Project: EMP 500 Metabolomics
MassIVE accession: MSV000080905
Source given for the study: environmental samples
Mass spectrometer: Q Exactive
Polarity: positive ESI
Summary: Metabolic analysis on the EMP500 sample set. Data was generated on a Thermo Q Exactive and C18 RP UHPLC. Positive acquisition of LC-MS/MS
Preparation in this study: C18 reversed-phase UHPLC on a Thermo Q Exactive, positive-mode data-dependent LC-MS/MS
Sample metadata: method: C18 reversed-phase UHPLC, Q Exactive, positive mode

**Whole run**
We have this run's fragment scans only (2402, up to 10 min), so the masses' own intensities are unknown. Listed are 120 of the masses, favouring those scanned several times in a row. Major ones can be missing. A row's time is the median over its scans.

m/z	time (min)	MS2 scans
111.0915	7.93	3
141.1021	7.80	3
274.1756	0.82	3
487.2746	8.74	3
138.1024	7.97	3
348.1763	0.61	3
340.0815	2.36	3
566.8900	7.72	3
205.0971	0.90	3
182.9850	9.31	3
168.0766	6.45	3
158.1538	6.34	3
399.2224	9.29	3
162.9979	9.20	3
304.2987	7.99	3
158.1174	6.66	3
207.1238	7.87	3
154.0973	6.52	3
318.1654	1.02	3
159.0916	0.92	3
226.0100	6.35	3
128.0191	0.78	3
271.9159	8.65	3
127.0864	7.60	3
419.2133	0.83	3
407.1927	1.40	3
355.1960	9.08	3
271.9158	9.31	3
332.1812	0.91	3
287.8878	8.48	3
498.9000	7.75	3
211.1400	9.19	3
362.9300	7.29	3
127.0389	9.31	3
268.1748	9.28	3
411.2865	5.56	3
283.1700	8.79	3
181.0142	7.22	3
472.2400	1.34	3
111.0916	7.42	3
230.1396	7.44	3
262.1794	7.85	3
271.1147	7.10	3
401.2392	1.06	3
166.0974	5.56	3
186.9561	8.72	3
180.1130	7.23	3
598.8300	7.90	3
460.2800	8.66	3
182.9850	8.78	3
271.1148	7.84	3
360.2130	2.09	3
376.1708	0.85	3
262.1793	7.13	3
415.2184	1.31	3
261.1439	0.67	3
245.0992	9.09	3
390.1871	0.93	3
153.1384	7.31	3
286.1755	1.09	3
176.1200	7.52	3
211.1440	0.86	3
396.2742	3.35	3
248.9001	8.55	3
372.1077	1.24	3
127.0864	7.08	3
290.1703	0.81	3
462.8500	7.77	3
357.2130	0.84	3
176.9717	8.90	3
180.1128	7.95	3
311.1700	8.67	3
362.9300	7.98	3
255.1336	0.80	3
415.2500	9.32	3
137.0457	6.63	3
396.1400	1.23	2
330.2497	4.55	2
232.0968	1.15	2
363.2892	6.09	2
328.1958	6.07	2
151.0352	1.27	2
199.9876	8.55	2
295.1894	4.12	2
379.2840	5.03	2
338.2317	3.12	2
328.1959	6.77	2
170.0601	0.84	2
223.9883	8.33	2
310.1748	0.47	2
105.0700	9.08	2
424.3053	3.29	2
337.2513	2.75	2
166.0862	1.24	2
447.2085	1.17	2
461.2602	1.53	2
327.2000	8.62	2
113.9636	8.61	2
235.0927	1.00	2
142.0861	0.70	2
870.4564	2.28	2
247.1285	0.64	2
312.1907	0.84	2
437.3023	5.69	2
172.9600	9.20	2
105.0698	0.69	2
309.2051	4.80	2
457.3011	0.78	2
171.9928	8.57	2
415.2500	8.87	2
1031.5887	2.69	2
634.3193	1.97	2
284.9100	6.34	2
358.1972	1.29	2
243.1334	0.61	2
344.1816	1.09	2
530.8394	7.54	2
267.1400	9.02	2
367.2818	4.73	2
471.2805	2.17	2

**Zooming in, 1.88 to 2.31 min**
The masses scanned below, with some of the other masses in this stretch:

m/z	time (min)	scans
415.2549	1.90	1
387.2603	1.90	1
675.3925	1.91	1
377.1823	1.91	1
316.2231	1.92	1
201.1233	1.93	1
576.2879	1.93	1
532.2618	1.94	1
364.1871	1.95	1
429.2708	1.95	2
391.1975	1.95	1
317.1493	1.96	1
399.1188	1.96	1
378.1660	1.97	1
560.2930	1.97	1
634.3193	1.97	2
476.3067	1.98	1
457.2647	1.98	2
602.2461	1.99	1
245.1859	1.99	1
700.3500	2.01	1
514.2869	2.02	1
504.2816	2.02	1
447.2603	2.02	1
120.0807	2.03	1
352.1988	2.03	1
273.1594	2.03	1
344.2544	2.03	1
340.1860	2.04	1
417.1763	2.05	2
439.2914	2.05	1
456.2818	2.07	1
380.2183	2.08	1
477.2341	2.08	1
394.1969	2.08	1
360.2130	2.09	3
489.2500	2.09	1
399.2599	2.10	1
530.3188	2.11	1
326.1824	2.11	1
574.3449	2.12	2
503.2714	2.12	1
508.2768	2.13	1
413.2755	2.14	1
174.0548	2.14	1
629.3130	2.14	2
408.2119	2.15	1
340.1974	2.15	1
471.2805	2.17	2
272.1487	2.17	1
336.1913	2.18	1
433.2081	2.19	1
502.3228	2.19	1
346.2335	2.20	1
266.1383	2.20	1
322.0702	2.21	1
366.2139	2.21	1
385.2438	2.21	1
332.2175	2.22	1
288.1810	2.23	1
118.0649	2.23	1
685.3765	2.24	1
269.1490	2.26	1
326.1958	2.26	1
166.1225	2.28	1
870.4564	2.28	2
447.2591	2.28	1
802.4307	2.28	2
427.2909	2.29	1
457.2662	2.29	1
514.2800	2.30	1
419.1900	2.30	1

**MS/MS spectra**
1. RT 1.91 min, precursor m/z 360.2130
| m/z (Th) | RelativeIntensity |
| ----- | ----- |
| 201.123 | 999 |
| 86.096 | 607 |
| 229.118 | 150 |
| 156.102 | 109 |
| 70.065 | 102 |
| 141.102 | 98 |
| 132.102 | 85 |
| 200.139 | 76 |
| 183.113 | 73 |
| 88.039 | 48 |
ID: C16H30N3O6+; most likely C16H29N3O6 as [M+H]+. No structure assigned. Class: Polypeptides.
Peaks: 70.065 C4H8N+; 86.096 C5H12N+; 88.039 C3H6NO2+; 132.102 C6H14NO2+; 141.102 C7H13N2O+; 156.102 C8H14NO2+; 183.113 C9H15N2O2+ loss of C7H15NO4; 200.139 C9H18N3O2+ loss of C7H12O4; 201.123 C9H17N2O3+ loss of C7H13NO3; 229.118 C10H17N2O4+ loss of C6H13NO2
Possible structures for C16H29N3O6 [M+H]+ (probability): Asp-Ile-Ile, CCC(C)C(NC(=O)C(NC(=O)C(N)CC(=O)O)C(C)CC)C(=O)O: 11%; Asp-Leu-Ile, CCC(C)C(NC(=O)C(CC(C)C)NC(=O)C(N)CC(=O)O)C(=O)O: 8%; Asp-Leu-Leu, CC(C)CC(NC(=O)C(CC(C)C)NC(=O)C(N)CC(=O)O)C(=O)O: 7%; Asp-Ile-Leu, CCC(C)C(NC(=O)C(N)CC(=O)O)C(=O)NC(CC(C)C)C(=O)O: 7%; something else: 67%

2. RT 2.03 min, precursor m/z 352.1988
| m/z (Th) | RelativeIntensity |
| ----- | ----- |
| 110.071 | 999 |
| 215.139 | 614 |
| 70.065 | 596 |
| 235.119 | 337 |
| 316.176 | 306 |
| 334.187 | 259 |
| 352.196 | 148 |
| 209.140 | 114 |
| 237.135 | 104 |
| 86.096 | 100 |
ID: Tentatively CC(C)C(NC(=O)C1CCCN1C(=O)C(N)Cc1cnc[nH]1)C(=O)O or a related isomer (C16H25N5O4, [M+H]+).
Peaks: 70.065 C4H8N+; 86.096 C5H12N+; 110.071 C5H8N3+; 209.140 C10H17N4O+ loss of C6H9NO3; 215.139 C10H19N2O3+ loss of C6H7N3O; 235.119 C11H15N4O2+ loss of C5H11NO2; 237.135 C11H17N4O2+ loss of C5H9NO2; 316.176 C16H22N5O2+ loss of 2 H2O; 334.187 C16H24N5O3+ loss of H2O; 352.196 C16H26N5O4+ precursor
Possible structures for C16H25N5O4 [M+H]+ (probability): CC(C)C(NC(=O)C1CCCN1C(=O)C(N)Cc1cnc[nH]1)C(=O)O: 35%; CC(C)C(NC(=O)C(Cc1cnc[nH]1)NC(=O)C1CCCN1)C(=O)O: 8%; something else: 57%

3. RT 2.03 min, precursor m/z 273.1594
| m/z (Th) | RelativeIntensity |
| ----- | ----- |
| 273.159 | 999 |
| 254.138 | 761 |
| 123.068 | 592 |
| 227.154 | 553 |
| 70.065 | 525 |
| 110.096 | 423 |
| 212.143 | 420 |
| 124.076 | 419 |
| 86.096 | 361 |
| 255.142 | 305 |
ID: Mass differences fit CH2O2 to 227.154. Fragments with one fitting formula: 124.076 C7H10NO+, 110.096 C7H12N+, 86.096 C5H12N+, 70.065 C4H8N+. No formula scored well. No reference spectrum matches.

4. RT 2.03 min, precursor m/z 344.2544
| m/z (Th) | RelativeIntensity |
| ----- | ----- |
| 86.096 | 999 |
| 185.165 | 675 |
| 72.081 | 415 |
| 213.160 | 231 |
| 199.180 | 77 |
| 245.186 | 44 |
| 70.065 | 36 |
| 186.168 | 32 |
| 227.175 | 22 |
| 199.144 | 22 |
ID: C17H34N3O4+; most likely C17H33N3O4 as [M+H]+. No structure assigned. Class: Polypeptides.
Peaks: 72.081 C4H10N+; 86.096 C5H12N+; 185.165 C10H21N2O+ loss of C7H13NO3; 199.180 C11H23N2O+ loss of C6H11NO3; 213.160 C11H21N2O2+ loss of C6H13NO2; 245.186 C12H25N2O3+ loss of C5H9NO
Possible structures for C17H33N3O4 [M+H]+ (probability): Val-Ile-Ile, CCC(C)C(NC(=O)C(NC(=O)C(N)C(C)C)C(C)CC)C(=O)O: 6%; Val-Ile-Leu, CCC(C)C(NC(=O)C(N)C(C)C)C(=O)NC(CC(C)C)C(=O)O: 4%; Val-Leu-Ile, CCC(C)C(NC(=O)C(CC(C)C)NC(=O)C(N)C(C)C)C(=O)O: 3%; something else: 87%

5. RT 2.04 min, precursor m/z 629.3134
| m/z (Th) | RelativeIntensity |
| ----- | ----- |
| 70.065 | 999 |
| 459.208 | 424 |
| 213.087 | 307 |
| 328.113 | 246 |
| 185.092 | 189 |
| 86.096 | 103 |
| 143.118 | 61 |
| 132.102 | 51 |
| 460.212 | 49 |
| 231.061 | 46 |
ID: C27H45N6O11+; most likely C27H44N6O11 as [M+H]+. No structure assigned.
Peaks: 70.065 C4H8N+; 86.096 C5H12N+; 132.102 C6H14NO2+; 143.118 C7H15N2O+; 185.092 C8H13N2O3+; 213.087 C9H13N2O4+; 231.061 C8H11N2O6+; 459.208 C19H31N4O9+ loss of C8H14N2O2

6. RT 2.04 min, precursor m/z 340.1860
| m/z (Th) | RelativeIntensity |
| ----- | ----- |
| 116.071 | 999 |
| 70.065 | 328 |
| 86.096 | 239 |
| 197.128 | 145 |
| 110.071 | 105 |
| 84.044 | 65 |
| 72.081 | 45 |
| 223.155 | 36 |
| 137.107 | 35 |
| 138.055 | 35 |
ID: Tentatively CCC(C)C(NC(=O)C1CCC(=O)N1)C(=O)N1CCCC1C(=O)O or a related isomer (C16H25N3O5, [M+H]+).
Peaks: 70.065 C4H8N+; 72.081 C4H10N+; 84.044 C4H6NO+; 86.096 C5H12N+; 110.071 C5H8N3+; 116.071 C5H10NO2+; 197.128 C10H17N2O2+ loss of C6H9NO3

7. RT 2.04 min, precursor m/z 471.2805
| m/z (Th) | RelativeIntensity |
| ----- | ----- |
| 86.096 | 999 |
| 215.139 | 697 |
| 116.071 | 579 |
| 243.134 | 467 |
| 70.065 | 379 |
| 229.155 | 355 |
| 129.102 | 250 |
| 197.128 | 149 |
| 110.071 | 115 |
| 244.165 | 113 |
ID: C22H39N4O7+; most likely C22H38N4O7 as [M+H]+. No structure assigned.
Peaks: 70.065 C4H8N+; 86.096 C5H12N+; 110.071 C5H8N3+; 116.071 C5H10NO2+; 129.102 C6H13N2O+; 197.128 C10H17N2O2+; 215.139 C10H19N2O3+; 229.155 C11H21N2O3+; 243.134 C11H19N2O4+; 244.165 C11H22N3O3+

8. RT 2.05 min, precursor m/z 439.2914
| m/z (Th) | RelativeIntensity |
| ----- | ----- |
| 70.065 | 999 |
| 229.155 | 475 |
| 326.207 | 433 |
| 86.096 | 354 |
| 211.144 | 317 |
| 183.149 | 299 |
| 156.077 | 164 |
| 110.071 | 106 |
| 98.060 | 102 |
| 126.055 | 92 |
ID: C22H39N4O5+; most likely C22H38N4O5 as [M+H]+. No structure assigned. Class: Polypeptides.
Peaks: 70.065 C4H8N+; 86.096 C5H12N+; 98.060 C5H8NO+; 110.071 C5H8N3+; 126.055 C6H8NO2+; 156.077 C6H10N3O2+; 183.149 C10H19N2O+; 211.144 C11H19N2O2+; 229.155 C11H21N2O3+; 326.207 C16H28N3O4+ loss of C6H11NO
Possible structures for C22H38N4O5 [M+H]+ (probability): CC(C)CC(N)C(=O)N1CCCC1C(=O)N1CCCC1C(=O)NC(CC(C)C)C(=O)O: 4%; CCC(C)C(NC(=O)C1CCCN1C(=O)C1CCCN1C(=O)C(N)CC(C)C)C(=O)O (in silico): 4%; CCC(C)C(N)C(=O)N1CCCC1C(=O)N1CCCC1C(=O)NC(C(=O)O)C(C)CC (in silico): 3%; CCC(C)C(N)C(=O)N1CCCC1C(=O)N1CCCC1C(=O)NC(CC(C)C)C(=O)O (in silico): 3%; something else: 86%

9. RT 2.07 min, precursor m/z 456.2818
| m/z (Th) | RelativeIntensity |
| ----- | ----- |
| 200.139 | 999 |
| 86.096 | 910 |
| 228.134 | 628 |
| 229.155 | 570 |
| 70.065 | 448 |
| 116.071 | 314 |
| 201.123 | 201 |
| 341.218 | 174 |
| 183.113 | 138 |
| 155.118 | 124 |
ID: C21H38N5O6+; most likely C21H37N5O6 as [M+H]+. No structure assigned.
Peaks: 70.065 C4H8N+; 86.096 C5H12N+; 116.071 C5H10NO2+; 155.118 C8H15N2O+; 183.113 C9H15N2O2+; 200.139 C9H18N3O2+; 201.123 C9H17N2O3+; 228.134 C10H18N3O3+; 229.155 C11H21N2O3+; 341.218 C16H29N4O4+ loss of C5H9NO2

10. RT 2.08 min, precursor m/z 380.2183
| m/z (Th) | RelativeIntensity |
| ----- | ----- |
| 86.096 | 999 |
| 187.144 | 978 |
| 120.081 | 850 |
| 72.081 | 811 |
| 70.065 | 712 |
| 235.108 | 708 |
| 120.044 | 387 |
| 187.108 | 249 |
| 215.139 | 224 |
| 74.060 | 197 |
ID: C19H30N3O5+; most likely C19H29N3O5 as [M+H]+. No structure assigned.
Peaks: 70.065 C4H8N+; 72.081 C4H10N+; 74.060 C3H8NO+; 86.096 C5H12N+; 120.044 C7H6NO+; 120.081 C8H10N+; 187.108 C8H15N2O3+ loss of C11H15NO2; 187.144 C9H19N2O2+ loss of C10H11NO3; 215.139 C10H19N2O3+ loss of C9H11NO2; 235.108 C12H15N2O3+ loss of C7H15NO2
Possible structures for C19H29N3O5 [M+H]+ (probability): Thr-Leu-Phe, CC(C)CC(NC(=O)C(N)C(C)O)C(=O)NC(Cc1ccccc1)C(=O)O: 14%; Thr-Ile-Phe, CCC(C)C(NC(=O)C(N)C(C)O)C(=O)NC(Cc1ccccc1)C(=O)O: 12%; Ile-Thr-Phe, CCC(C)C(N)C(=O)NC(C(=O)NC(Cc1ccccc1)C(=O)O)C(C)O: 6%; something else: 68%

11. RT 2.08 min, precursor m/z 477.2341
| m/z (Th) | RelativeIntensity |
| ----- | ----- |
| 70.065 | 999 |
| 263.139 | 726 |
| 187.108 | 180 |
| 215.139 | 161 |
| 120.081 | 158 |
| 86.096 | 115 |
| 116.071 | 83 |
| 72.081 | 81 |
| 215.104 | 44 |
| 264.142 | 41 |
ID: C23H33N4O7+; most likely C23H32N4O7 as [M+H]+. No structure assigned. Class: Carboxylic acids and derivatives.
Peaks: 70.065 C4H8N+; 72.081 C4H10N+; 86.096 C5H12N+; 116.071 C5H10NO2+; 120.081 C8H10N+; 187.108 C8H15N2O3+; 215.139 C10H19N2O3+; 263.139 C14H19N2O3+
Possible structures for C23H32N4O7 [M+H]+ (probability): CC(C)C(N)C(=O)NC(CC(=O)O)C(=O)N1CCCC1C(=O)NC(Cc1ccccc1)C(=O)O (in silico): 15%; CC(C)C(NC(=O)C(N)CC(=O)O)C(=O)N1CCCC1C(=O)NC(Cc1ccccc1)C(=O)O (in silico): 3%; something else: 82%

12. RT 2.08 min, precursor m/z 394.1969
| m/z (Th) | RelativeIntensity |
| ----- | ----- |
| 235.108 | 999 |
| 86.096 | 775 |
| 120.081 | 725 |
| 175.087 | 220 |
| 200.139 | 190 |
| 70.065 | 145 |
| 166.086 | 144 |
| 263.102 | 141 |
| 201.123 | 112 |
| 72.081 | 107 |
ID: C19H28N3O6+; most likely C19H27N3O6 as [M+H]+. No structure assigned. Class: Polypeptides.
Peaks: 70.065 C4H8N+; 72.081 C4H10N+; 86.096 C5H12N+; 120.081 C8H10N+; 166.086 C9H12NO2+; 175.087 C10H11N2O+; 200.139 C9H18N3O2+ loss of C10H10O4; 201.123 C9H17N2O3+ loss of C10H11NO3; 235.108 C12H15N2O3+ loss of C7H13NO3; 263.102 C13H15N2O4+ loss of C6H13NO2
Possible structures for C19H27N3O6 [M+H]+ (probability): Asp-Phe-Ile, CCC(C)C(NC(=O)C(Cc1ccccc1)NC(=O)C(N)CC(=O)O)C(=O)O: 17%; Asp-Ile-Phe, CCC(C)C(NC(=O)C(N)CC(=O)O)C(=O)NC(Cc1ccccc1)C(=O)O: 4%; something else: 79%

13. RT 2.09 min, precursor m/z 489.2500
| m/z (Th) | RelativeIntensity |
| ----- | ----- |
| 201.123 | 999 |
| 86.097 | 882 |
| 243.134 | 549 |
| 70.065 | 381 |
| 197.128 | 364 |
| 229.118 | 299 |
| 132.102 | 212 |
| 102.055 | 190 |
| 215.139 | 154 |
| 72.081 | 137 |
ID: Fragments with one fitting formula: 132.102 C6H14NO2+, 102.055 C4H8NO2+, 86.097 C5H12N+, 72.081 C4H10N+, 70.065 C4H8N+. No formula scored well. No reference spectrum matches.

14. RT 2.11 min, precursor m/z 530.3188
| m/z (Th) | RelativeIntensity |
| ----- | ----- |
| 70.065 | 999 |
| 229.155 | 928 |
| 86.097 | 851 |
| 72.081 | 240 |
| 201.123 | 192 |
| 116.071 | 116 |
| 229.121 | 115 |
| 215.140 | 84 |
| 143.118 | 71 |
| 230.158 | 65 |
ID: C24H44N5O8+; most likely C24H43N5O8 as [M+H]+. No structure assigned. This scan alone may not settle the call.
Peaks: 70.065 C4H8N+; 72.081 C4H10N+; 86.097 C5H12N+; 116.071 C5H10NO2+; 143.118 C7H15N2O+; 201.123 C9H17N2O3+; 215.140 C10H19N2O3+; 229.121 C13H15N3O+•; 229.155 C11H21N2O3+

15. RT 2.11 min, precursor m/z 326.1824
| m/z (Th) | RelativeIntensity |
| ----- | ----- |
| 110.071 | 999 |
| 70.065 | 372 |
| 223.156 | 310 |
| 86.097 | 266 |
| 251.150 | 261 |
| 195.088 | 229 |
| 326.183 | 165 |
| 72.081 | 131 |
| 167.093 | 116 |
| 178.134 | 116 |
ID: C14H24N5O4+; most likely C14H23N5O4 as [M+H]+. No structure assigned. Class: Polypeptides.
Peaks: 70.065 C4H8N+; 72.081 C4H10N+; 86.097 C5H12N+; 110.071 C5H8N3+; 167.093 C7H11N4O+ loss of C7H13NO3; 178.134 C10H16N3+ loss of C4H8N2O4; 195.088 C8H11N4O2+ loss of C6H13NO2; 223.156 C11H19N4O+ loss of C3H5NO3; 251.150 C12H19N4O2+ loss of C2H5NO2; 326.183 C14H24N5O4+ precursor

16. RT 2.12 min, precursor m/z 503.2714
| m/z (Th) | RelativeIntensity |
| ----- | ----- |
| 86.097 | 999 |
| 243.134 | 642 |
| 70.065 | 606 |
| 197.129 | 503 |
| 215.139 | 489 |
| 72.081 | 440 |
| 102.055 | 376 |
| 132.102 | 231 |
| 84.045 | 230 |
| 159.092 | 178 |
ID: C22H39N4O9+; most likely C22H38N4O9 as [M+H]+. No structure assigned.
Peaks: 70.065 C4H8N+; 72.081 C4H10N+; 84.045 C4H6NO+; 86.097 C5H12N+; 102.055 C4H8NO2+; 132.102 C6H14NO2+; 159.092 C10H11N2+; 197.129 C10H17N2O2+; 215.139 C10H19N2O3+; 243.134 C11H19N2O4+
Possible structures for C22H38N4O9 [M+H]+ (probability): CC(C)CC(N)C(=O)NC(CCC(=O)O)C(=O)NC(CCC(=O)O)C(=O)NC(CC(C)C)C(=O)O: 13%; something else: 87%

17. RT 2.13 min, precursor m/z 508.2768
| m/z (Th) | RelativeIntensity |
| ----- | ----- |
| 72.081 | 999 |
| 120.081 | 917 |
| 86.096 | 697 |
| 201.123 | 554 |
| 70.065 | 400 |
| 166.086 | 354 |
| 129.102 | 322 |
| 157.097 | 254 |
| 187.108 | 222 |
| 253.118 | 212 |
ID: Fragments with one fitting formula: 157.097 C7H13N2O2+, 129.102 C6H13N2O+, 120.081 C8H10N+, 86.096 C5H12N+, 72.081 C4H10N+, 70.065 C4H8N+. No formula scored well. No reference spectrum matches.

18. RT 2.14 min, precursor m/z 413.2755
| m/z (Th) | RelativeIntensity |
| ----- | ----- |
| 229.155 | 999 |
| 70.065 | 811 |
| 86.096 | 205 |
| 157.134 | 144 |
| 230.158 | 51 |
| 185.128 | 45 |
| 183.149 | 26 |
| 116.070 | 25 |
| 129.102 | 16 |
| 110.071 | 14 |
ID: C20H37N4O5+; most likely C20H36N4O5 as [M+H]+. No structure assigned. Class: Polypeptides.
Peaks: 70.065 C4H8N+; 86.096 C5H12N+; 157.134 C8H17N2O+; 185.128 C9H17N2O2+; 229.155 C11H21N2O3+ loss of C9H16N2O2

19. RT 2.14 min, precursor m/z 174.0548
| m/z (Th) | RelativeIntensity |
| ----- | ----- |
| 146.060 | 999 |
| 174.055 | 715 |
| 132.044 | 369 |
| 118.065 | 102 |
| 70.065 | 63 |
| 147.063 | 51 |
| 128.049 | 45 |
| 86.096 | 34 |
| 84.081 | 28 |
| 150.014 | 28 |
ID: The ion is C10H8NO2+.
Peaks: 118.065 C8H8N+ loss of C2O2; 128.049 C9H6N+ loss of CH2O2; 132.044 C8H6NO+ loss of C2H2O; 146.060 C9H8NO+ loss of CO; 174.055 C10H8NO2+ precursor

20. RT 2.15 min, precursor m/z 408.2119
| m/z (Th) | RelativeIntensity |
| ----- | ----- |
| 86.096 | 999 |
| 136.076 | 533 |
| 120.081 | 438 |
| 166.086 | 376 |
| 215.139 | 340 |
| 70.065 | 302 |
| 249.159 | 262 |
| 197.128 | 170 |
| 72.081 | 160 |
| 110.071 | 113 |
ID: Tentatively Glu-Ile-Phe, CCC(C)C(NC(=O)C(N)CCC(=O)O)C(=O)NC(Cc1ccccc1)C(=O)O or a related isomer (C20H29N3O6, [M+H]+). Class: Polypeptides.
Peaks: 70.065 C4H8N+; 72.081 C4H10N+; 86.096 C5H12N+; 110.071 C5H8N3+; 120.081 C8H10N+; 136.076 C8H10NO+; 166.086 C9H12NO2+; 197.128 C10H17N2O2+; 215.139 C10H19N2O3+ loss of C10H11NO3; 249.159 C14H21N2O2+ loss of C6H9NO4
Possible structures for C20H29N3O6 [M+H]+ (probability): Glu-Ile-Phe, CCC(C)C(NC(=O)C(N)CCC(=O)O)C(=O)NC(Cc1ccccc1)C(=O)O: 14%; Glu-Leu-Phe, CC(C)CC(NC(=O)C(N)CCC(=O)O)C(=O)NC(Cc1ccccc1)C(=O)O: 3%; something else: 83%

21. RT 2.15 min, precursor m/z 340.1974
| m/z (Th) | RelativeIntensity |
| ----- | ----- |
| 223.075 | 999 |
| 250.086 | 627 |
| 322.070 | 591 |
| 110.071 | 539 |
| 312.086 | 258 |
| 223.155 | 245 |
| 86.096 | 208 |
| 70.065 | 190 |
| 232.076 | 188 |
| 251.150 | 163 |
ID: Best ion formula, uncertain: C14H30NO8+. This scan alone may not settle the call. Much of the strong signal is not assigned to this ion.

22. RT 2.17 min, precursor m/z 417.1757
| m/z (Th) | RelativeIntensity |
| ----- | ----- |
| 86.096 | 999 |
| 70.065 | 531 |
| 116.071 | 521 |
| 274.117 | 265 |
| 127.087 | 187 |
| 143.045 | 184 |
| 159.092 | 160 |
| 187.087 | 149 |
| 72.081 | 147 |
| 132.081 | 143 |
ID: Likely NC(CC(=O)O)C(=O)NC(Cc1c[nH]c2ccccc12)C(=O)N1CCCC1C(=O)O or a close isomer (C20H24N4O6, [M+H]+). Class: Carboxylic acids and derivatives.
Peaks: 70.065 C4H8N+; 72.081 C4H10N+; 86.096 C5H12N+; 116.071 C5H10NO2+; 127.087 C6H11N2O+; 132.081 C9H10N+; 143.045 C5H7N2O3+; 159.092 C10H11N2+; 187.087 C11H11N2O+; 274.117 C14H16N3O3+ loss of C6H9NO3

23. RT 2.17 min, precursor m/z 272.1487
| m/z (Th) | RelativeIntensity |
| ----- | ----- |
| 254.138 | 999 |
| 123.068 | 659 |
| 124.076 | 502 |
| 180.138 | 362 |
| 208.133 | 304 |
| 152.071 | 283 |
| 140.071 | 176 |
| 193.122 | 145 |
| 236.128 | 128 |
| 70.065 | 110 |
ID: C13H22NO5+; most likely C13H21NO5 as [M+H]+. No structure assigned.
Peaks: 70.065 C4H8N+; 123.068 C7H9NO+•; 124.076 C7H10NO+ loss of C6H12O4; 140.071 C7H10NO2+ loss of C6H12O3; 152.071 C8H10NO2+ loss of C5H12O3; 180.138 C11H18NO+ loss of C2H4O4; 193.122 C12H17O2+ loss of CH5NO3; 208.133 C12H18NO2+ loss of CH2O2 + H2O; 236.128 C13H18NO3+ loss of 2 H2O; 254.138 C13H20NO4+ loss of H2O

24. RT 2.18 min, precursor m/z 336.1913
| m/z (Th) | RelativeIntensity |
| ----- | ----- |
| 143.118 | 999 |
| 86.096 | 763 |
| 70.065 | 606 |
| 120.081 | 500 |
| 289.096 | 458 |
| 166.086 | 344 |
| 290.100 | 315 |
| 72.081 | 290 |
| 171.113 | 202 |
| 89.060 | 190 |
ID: C17H26N3O4+; most likely C17H25N3O4 as [M+H]+. No structure assigned.
Peaks: 70.065 C4H8N+; 72.081 C4H10N+; 86.096 C5H12N+; 120.081 C8H10N+; 143.118 C7H15N2O+ loss of C10H11NO3; 166.086 C9H12NO2+ loss of C8H14N2O2; 171.113 C8H15N2O2+ loss of C9H11NO2
Possible structures for C17H25N3O4 [M+H]+ (probability): Gly-Leu-Phe, CC(C)CC(NC(=O)CN)C(=O)NC(Cc1ccccc1)C(=O)O: 18%; Gly-Ile-Phe, CCC(C)C(NC(=O)CN)C(=O)NC(Cc1ccccc1)C(=O)O: 8%; Leu-Gly-Phe, CC(C)CC(N)C(=O)NCC(=O)NC(Cc1ccccc1)C(=O)O: 4%; Ala-Val-Phe, CC(N)C(=O)NC(C(=O)NC(Cc1ccccc1)C(=O)O)C(C)C: 4%; Val-Ala-Phe, CC(NC(=O)C(N)C(C)C)C(=O)NC(Cc1ccccc1)C(=O)O: 3%; something else: 63%

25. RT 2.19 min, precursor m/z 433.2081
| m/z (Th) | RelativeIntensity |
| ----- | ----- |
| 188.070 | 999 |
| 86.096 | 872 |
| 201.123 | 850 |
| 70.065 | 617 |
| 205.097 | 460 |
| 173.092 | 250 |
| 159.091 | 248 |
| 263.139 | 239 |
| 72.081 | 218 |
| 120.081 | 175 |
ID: Tentatively CCC(C)C(N)C(=O)NC(CC(=O)O)C(=O)NC(Cc1c[nH]c2ccccc12)C(=O)O or a related isomer (C21H28N4O6, [M+H]+). Class: Polypeptides.
Peaks: 70.065 C4H8N+; 72.081 C4H10N+; 86.096 C5H12N+; 120.081 C8H10N+; 159.091 C10H11N2+; 173.092 C7H13N2O3+; 188.070 C11H10NO2+; 201.123 C9H17N2O3+; 205.097 C11H13N2O2+; 263.139 C14H19N2O3+ loss of C7H10N2O3

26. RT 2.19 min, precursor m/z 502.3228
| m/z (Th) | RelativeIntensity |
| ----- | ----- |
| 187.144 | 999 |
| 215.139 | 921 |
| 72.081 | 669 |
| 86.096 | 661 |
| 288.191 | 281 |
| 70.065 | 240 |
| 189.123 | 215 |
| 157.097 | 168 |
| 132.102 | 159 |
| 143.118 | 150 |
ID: C23H44N5O7+; most likely C23H43N5O7 as [M+H]+. No structure assigned.
Peaks: 70.065 C4H8N+; 72.081 C4H10N+; 86.096 C5H12N+; 132.102 C6H14NO2+; 143.118 C7H15N2O+; 157.097 C7H13N2O2+; 187.144 C9H19N2O2+; 189.123 C8H17N2O3+; 215.139 C10H19N2O3+; 288.191 C13H26N3O4+

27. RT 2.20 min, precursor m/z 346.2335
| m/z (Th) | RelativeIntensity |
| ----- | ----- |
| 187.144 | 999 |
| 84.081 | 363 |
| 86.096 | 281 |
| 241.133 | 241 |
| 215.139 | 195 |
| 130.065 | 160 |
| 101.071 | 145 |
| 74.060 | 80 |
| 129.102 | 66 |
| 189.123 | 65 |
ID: C16H32N3O5+; most likely C16H31N3O5 as [M+H]+. No structure assigned. Class: Polypeptides.
Peaks: 74.060 C3H8NO+; 84.081 C5H10N+; 86.096 C5H12N+; 101.071 C4H9N2O+; 129.102 C6H13N2O+; 130.065 C9H8N+; 187.144 C9H19N2O2+ loss of C7H13NO3; 189.123 C8H17N2O3+ loss of C8H15NO2; 215.139 C10H19N2O3+ loss of C6H13NO2
Possible structures for C16H31N3O5 [M+H]+ (probability): Thr-Ile-Ile, CCC(C)C(NC(=O)C(NC(=O)C(N)C(C)O)C(C)CC)C(=O)O: 18%; Thr-Leu-Ile, CCC(C)C(NC(=O)C(CC(C)C)NC(=O)C(N)C(C)O)C(=O)O: 5%; Thr-Ile-Leu, CCC(C)C(NC(=O)C(N)C(C)O)C(=O)NC(CC(C)C)C(=O)O: 4%; something else: 73%

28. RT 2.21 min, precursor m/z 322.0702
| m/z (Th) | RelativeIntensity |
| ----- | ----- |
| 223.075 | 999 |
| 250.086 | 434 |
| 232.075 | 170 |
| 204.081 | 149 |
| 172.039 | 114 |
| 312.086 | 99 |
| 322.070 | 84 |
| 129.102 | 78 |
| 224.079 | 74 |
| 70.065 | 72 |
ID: The ion is C18H12NO5+.
Peaks: 172.039 C10H6NO2+ loss of C8H6O3; 204.081 C15H10N+ loss of C3H2O5; 223.075 C15H11O2+ loss of C3HNO3; 232.075 C16H10NO+ loss of C2H2O4; 250.086 C16H12NO2+ loss of C2O3; 322.070 C18H12NO5+ precursor

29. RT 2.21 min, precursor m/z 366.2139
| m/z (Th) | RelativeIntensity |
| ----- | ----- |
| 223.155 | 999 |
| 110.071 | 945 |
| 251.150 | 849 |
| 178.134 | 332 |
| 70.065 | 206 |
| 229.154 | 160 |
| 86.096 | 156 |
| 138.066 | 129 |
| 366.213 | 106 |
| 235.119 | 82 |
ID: C17H28N5O4+; most likely C17H27N5O4 as [M+H]+. No structure assigned. Class: Carboxylic acids and derivatives.
Peaks: 70.065 C4H8N+; 86.096 C5H12N+; 110.071 C5H8N3+; 138.066 C6H8N3O+; 178.134 C10H16N3+ loss of C7H12N2O4; 223.155 C11H19N4O+ loss of C6H9NO3; 229.154 C11H21N2O3+ loss of C6H7N3O; 235.119 C11H15N4O2+ loss of C6H13NO2; 251.150 C12H19N4O2+ loss of C5H9NO2; 366.213 C17H28N5O4+ precursor
Possible structures for C17H27N5O4 [M+H]+ (probability): CC(C)CC(NC(=O)C(N)Cc1cnc[nH]1)C(=O)N1CCCC1C(=O)O: 44%; CCC(C)C(NC(=O)C(N)Cc1cnc[nH]1)C(=O)N1CCCC1C(=O)O: 16%; something else: 40%

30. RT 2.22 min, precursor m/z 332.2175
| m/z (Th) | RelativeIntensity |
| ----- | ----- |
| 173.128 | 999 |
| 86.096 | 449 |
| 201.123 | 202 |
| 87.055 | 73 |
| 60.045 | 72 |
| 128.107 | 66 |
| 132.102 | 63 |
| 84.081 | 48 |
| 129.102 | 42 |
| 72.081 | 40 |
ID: C15H30N3O5+; most likely C15H29N3O5 as [M+H]+. No structure assigned. Class: Carboxylic acids and derivatives.
Peaks: 60.045 C2H6NO+; 84.081 C5H10N+; 86.096 C5H12N+; 87.055 C3H7N2O+; 128.107 C7H14NO+; 129.102 C6H13N2O+; 132.102 C6H14NO2+; 173.128 C8H17N2O2+ loss of C7H13NO3; 201.123 C9H17N2O3+ loss of C6H13NO2
Possible structures for C15H29N3O5 [M+H]+ (probability): Ser-Ile-Ile, CCC(C)C(NC(=O)C(NC(=O)C(N)CO)C(C)CC)C(=O)O: 16%; Ser-Ile-Leu, CCC(C)C(NC(=O)C(N)CO)C(=O)NC(CC(C)C)C(=O)O: 10%; Ser-Leu-Leu, CC(C)CC(NC(=O)C(CC(C)C)NC(=O)C(N)CO)C(=O)O: 4%; Ser-Leu-Ile, CCC(C)C(NC(=O)C(CC(C)C)NC(=O)C(N)CO)C(=O)O: 4%; something else: 66%

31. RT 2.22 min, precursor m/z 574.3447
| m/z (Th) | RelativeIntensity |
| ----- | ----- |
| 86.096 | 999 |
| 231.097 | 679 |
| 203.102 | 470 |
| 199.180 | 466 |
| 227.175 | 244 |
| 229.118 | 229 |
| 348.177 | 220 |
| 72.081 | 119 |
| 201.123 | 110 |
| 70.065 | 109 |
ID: C26H48N5O9+; most likely C26H47N5O9 as [M+H]+. No structure assigned. Class: Carboxylic acids and derivatives.
Peaks: 70.065 C4H8N+; 72.081 C4H10N+; 86.096 C5H12N+; 199.180 C11H23N2O+; 201.123 C9H17N2O3+; 203.102 C8H15N2O4+; 227.175 C12H23N2O2+; 229.118 C10H17N2O4+; 231.097 C9H15N2O5+; 348.177 C14H26N3O7+

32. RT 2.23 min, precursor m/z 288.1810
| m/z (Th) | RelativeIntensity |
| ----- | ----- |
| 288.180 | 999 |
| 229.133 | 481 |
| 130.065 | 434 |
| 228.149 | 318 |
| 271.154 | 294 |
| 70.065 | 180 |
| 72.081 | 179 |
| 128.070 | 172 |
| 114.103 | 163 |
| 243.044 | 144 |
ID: C14H26NO5+; most likely C14H25NO5 as [M+H]+. No structure assigned. This scan alone may not settle the call.
Peaks: 70.065 C4H8N+; 72.081 C4H10N+; 128.070 C6H10NO2+ loss of C8H16O3; 130.065 C9H8N+; 271.154 C14H23O5+ loss of NH3; 288.180 C14H26NO5+ precursor
Possible structures for C14H25NO5 [M+H]+ (probability): COC(C(C)C(=O)O)C1CCCN1C(=O)OC(C)(C)C: 24%; CC(C)(C)OC(=O)COCN1CCCC1CCC(=O)O: 5%; something else: 71%

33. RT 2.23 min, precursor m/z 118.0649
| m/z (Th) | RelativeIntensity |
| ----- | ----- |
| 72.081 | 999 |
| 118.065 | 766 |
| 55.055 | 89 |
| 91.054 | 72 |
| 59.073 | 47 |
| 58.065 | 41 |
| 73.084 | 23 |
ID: The ion is C8H8N+.

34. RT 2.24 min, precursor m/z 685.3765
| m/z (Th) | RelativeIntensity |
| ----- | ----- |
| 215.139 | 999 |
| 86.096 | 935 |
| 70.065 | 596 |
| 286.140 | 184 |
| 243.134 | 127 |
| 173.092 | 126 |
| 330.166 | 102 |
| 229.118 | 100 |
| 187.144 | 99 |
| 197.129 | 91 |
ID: Tentatively CCC(C)C(NC(=O)C(N)CCC(=O)O)C(=O)NC(CC(=O)O)C(=O)NC(CC(C)C)C(=O)N1CCCC1C(=O)NC(C(=O)O)C(C)C or a related isomer (C31H52N6O11, [M+H]+).
Peaks: 70.065 C4H8N+; 86.096 C5H12N+; 173.092 C7H13N2O3+; 187.144 C9H19N2O2+; 197.129 C10H17N2O2+; 215.139 C10H19N2O3+; 243.134 C11H19N2O4+; 286.140 C12H20N3O5+; 330.166 C14H24N3O6+

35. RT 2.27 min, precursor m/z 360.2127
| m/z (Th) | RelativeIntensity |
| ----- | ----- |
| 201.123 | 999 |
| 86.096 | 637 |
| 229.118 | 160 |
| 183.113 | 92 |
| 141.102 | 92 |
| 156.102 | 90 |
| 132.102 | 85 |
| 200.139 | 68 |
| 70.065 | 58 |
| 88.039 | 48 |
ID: C16H30N3O6+; most likely C16H29N3O6 as [M+H]+. No structure assigned. Class: Polypeptides.
Peaks: 70.065 C4H8N+; 86.096 C5H12N+; 88.039 C3H6NO2+; 132.102 C6H14NO2+; 141.102 C7H13N2O+; 156.102 C8H14NO2+; 183.113 C9H15N2O2+ loss of C7H15NO4; 200.139 C9H18N3O2+ loss of C7H12O4; 201.123 C9H17N2O3+ loss of C7H13NO3; 229.118 C10H17N2O4+ loss of C6H13NO2
Possible structures for C16H29N3O6 [M+H]+ (probability): Asp-Ile-Ile, CCC(C)C(NC(=O)C(NC(=O)C(N)CC(=O)O)C(C)CC)C(=O)O: 11%; Asp-Leu-Ile, CCC(C)C(NC(=O)C(CC(C)C)NC(=O)C(N)CC(=O)O)C(=O)O: 8%; Asp-Leu-Leu, CC(C)CC(NC(=O)C(CC(C)C)NC(=O)C(N)CC(=O)O)C(=O)O: 7%; Asp-Ile-Leu, CCC(C)C(NC(=O)C(N)CC(=O)O)C(=O)NC(CC(C)C)C(=O)O: 7%; something else: 67%

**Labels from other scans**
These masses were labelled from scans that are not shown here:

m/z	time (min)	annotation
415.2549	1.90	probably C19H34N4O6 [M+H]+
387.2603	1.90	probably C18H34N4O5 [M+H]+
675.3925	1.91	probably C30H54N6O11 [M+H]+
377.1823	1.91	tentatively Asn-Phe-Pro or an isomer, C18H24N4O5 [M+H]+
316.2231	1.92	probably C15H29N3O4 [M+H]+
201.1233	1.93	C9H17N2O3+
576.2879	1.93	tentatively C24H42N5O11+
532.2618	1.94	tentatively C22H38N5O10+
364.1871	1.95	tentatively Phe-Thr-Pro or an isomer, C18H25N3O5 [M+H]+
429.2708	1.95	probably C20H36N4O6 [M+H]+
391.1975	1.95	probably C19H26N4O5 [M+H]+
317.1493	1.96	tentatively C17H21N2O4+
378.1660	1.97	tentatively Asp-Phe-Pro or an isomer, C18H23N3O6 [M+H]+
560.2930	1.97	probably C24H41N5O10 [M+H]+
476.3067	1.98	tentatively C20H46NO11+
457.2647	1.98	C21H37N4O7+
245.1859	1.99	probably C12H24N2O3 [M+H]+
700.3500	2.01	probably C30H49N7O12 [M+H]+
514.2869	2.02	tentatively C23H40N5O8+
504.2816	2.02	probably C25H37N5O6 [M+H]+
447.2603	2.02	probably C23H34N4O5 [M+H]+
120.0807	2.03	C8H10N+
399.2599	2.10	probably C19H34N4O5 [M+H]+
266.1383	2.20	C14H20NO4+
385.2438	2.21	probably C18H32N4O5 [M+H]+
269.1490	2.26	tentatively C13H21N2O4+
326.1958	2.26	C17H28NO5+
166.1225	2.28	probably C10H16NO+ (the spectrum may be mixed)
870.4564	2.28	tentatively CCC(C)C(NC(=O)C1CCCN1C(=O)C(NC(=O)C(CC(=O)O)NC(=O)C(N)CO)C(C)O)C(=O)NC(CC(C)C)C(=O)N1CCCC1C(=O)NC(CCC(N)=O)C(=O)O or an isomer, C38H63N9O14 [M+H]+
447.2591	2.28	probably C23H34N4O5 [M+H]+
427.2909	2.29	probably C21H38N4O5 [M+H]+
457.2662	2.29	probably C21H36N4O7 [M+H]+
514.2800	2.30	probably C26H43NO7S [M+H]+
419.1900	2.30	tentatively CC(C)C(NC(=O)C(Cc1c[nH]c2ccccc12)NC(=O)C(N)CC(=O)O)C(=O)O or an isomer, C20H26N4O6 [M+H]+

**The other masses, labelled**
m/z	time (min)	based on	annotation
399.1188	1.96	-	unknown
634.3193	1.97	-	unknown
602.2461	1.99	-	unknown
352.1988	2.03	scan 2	tentatively CC(C)C(NC(=O)C1CCCN1C(=O)C(N)Cc1cnc[nH]1)C(=O)O or an isomer, C16H25N5O4 [M+H]+
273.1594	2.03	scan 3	unknown
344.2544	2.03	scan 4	probably C17H33N3O4 [M+H]+
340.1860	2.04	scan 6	tentatively CCC(C)C(NC(=O)C1CCC(=O)N1)C(=O)N1CCCC1C(=O)O or an isomer, C16H25N3O5 [M+H]+
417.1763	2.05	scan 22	likely NC(CC(=O)O)C(=O)NC(Cc1c[nH]c2ccccc12)C(=O)N1CCCC1C(=O)O or an isomer, C20H24N4O6 [M+H]+
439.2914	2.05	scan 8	probably C22H38N4O5 [M+H]+
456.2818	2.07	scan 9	probably C21H37N5O6 [M+H]+
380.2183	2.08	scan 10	probably C19H29N3O5 [M+H]+
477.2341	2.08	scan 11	probably C23H32N4O7 [M+H]+
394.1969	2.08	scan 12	probably C19H27N3O6 [M+H]+
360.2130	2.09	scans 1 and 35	probably C16H29N3O6 [M+H]+
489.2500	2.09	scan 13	unknown
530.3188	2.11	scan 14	probably C24H43N5O8 [M+H]+
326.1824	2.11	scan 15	probably C14H23N5O4 [M+H]+
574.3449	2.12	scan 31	probably C26H47N5O9 [M+H]+
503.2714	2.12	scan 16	probably C22H38N4O9 [M+H]+
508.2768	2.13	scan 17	unknown
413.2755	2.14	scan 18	probably C20H36N4O5 [M+H]+
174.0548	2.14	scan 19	C10H8NO2+
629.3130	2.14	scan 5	probably C27H44N6O11 [M+H]+
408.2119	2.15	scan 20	tentatively Glu-Ile-Phe or an isomer, C20H29N3O6 [M+H]+
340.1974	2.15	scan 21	tentatively C14H30NO8+ (the spectrum may be mixed)
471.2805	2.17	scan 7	probably C22H38N4O7 [M+H]+
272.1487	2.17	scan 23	probably C13H21NO5 [M+H]+
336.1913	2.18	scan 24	probably C17H25N3O4 [M+H]+
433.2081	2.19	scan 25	tentatively CCC(C)C(N)C(=O)NC(CC(=O)O)C(=O)NC(Cc1c[nH]c2ccccc12)C(=O)O or an isomer, C21H28N4O6 [M+H]+
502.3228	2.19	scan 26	probably C23H43N5O7 [M+H]+
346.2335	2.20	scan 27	probably C16H31N3O5 [M+H]+
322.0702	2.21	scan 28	C18H12NO5+
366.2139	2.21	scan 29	probably C17H27N5O4 [M+H]+
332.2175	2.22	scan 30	probably C15H29N3O5 [M+H]+
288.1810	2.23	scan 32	probably C14H25NO5 [M+H]+
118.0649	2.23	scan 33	probably C8H8N+
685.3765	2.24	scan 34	tentatively CCC(C)C(NC(=O)C(N)CCC(=O)O)C(=O)NC(CC(=O)O)C(=O)NC(CC(C)C)C(=O)N1CCCC1C(=O)NC(C(=O)O)C(C)C or an isomer, C31H52N6O11 [M+H]+
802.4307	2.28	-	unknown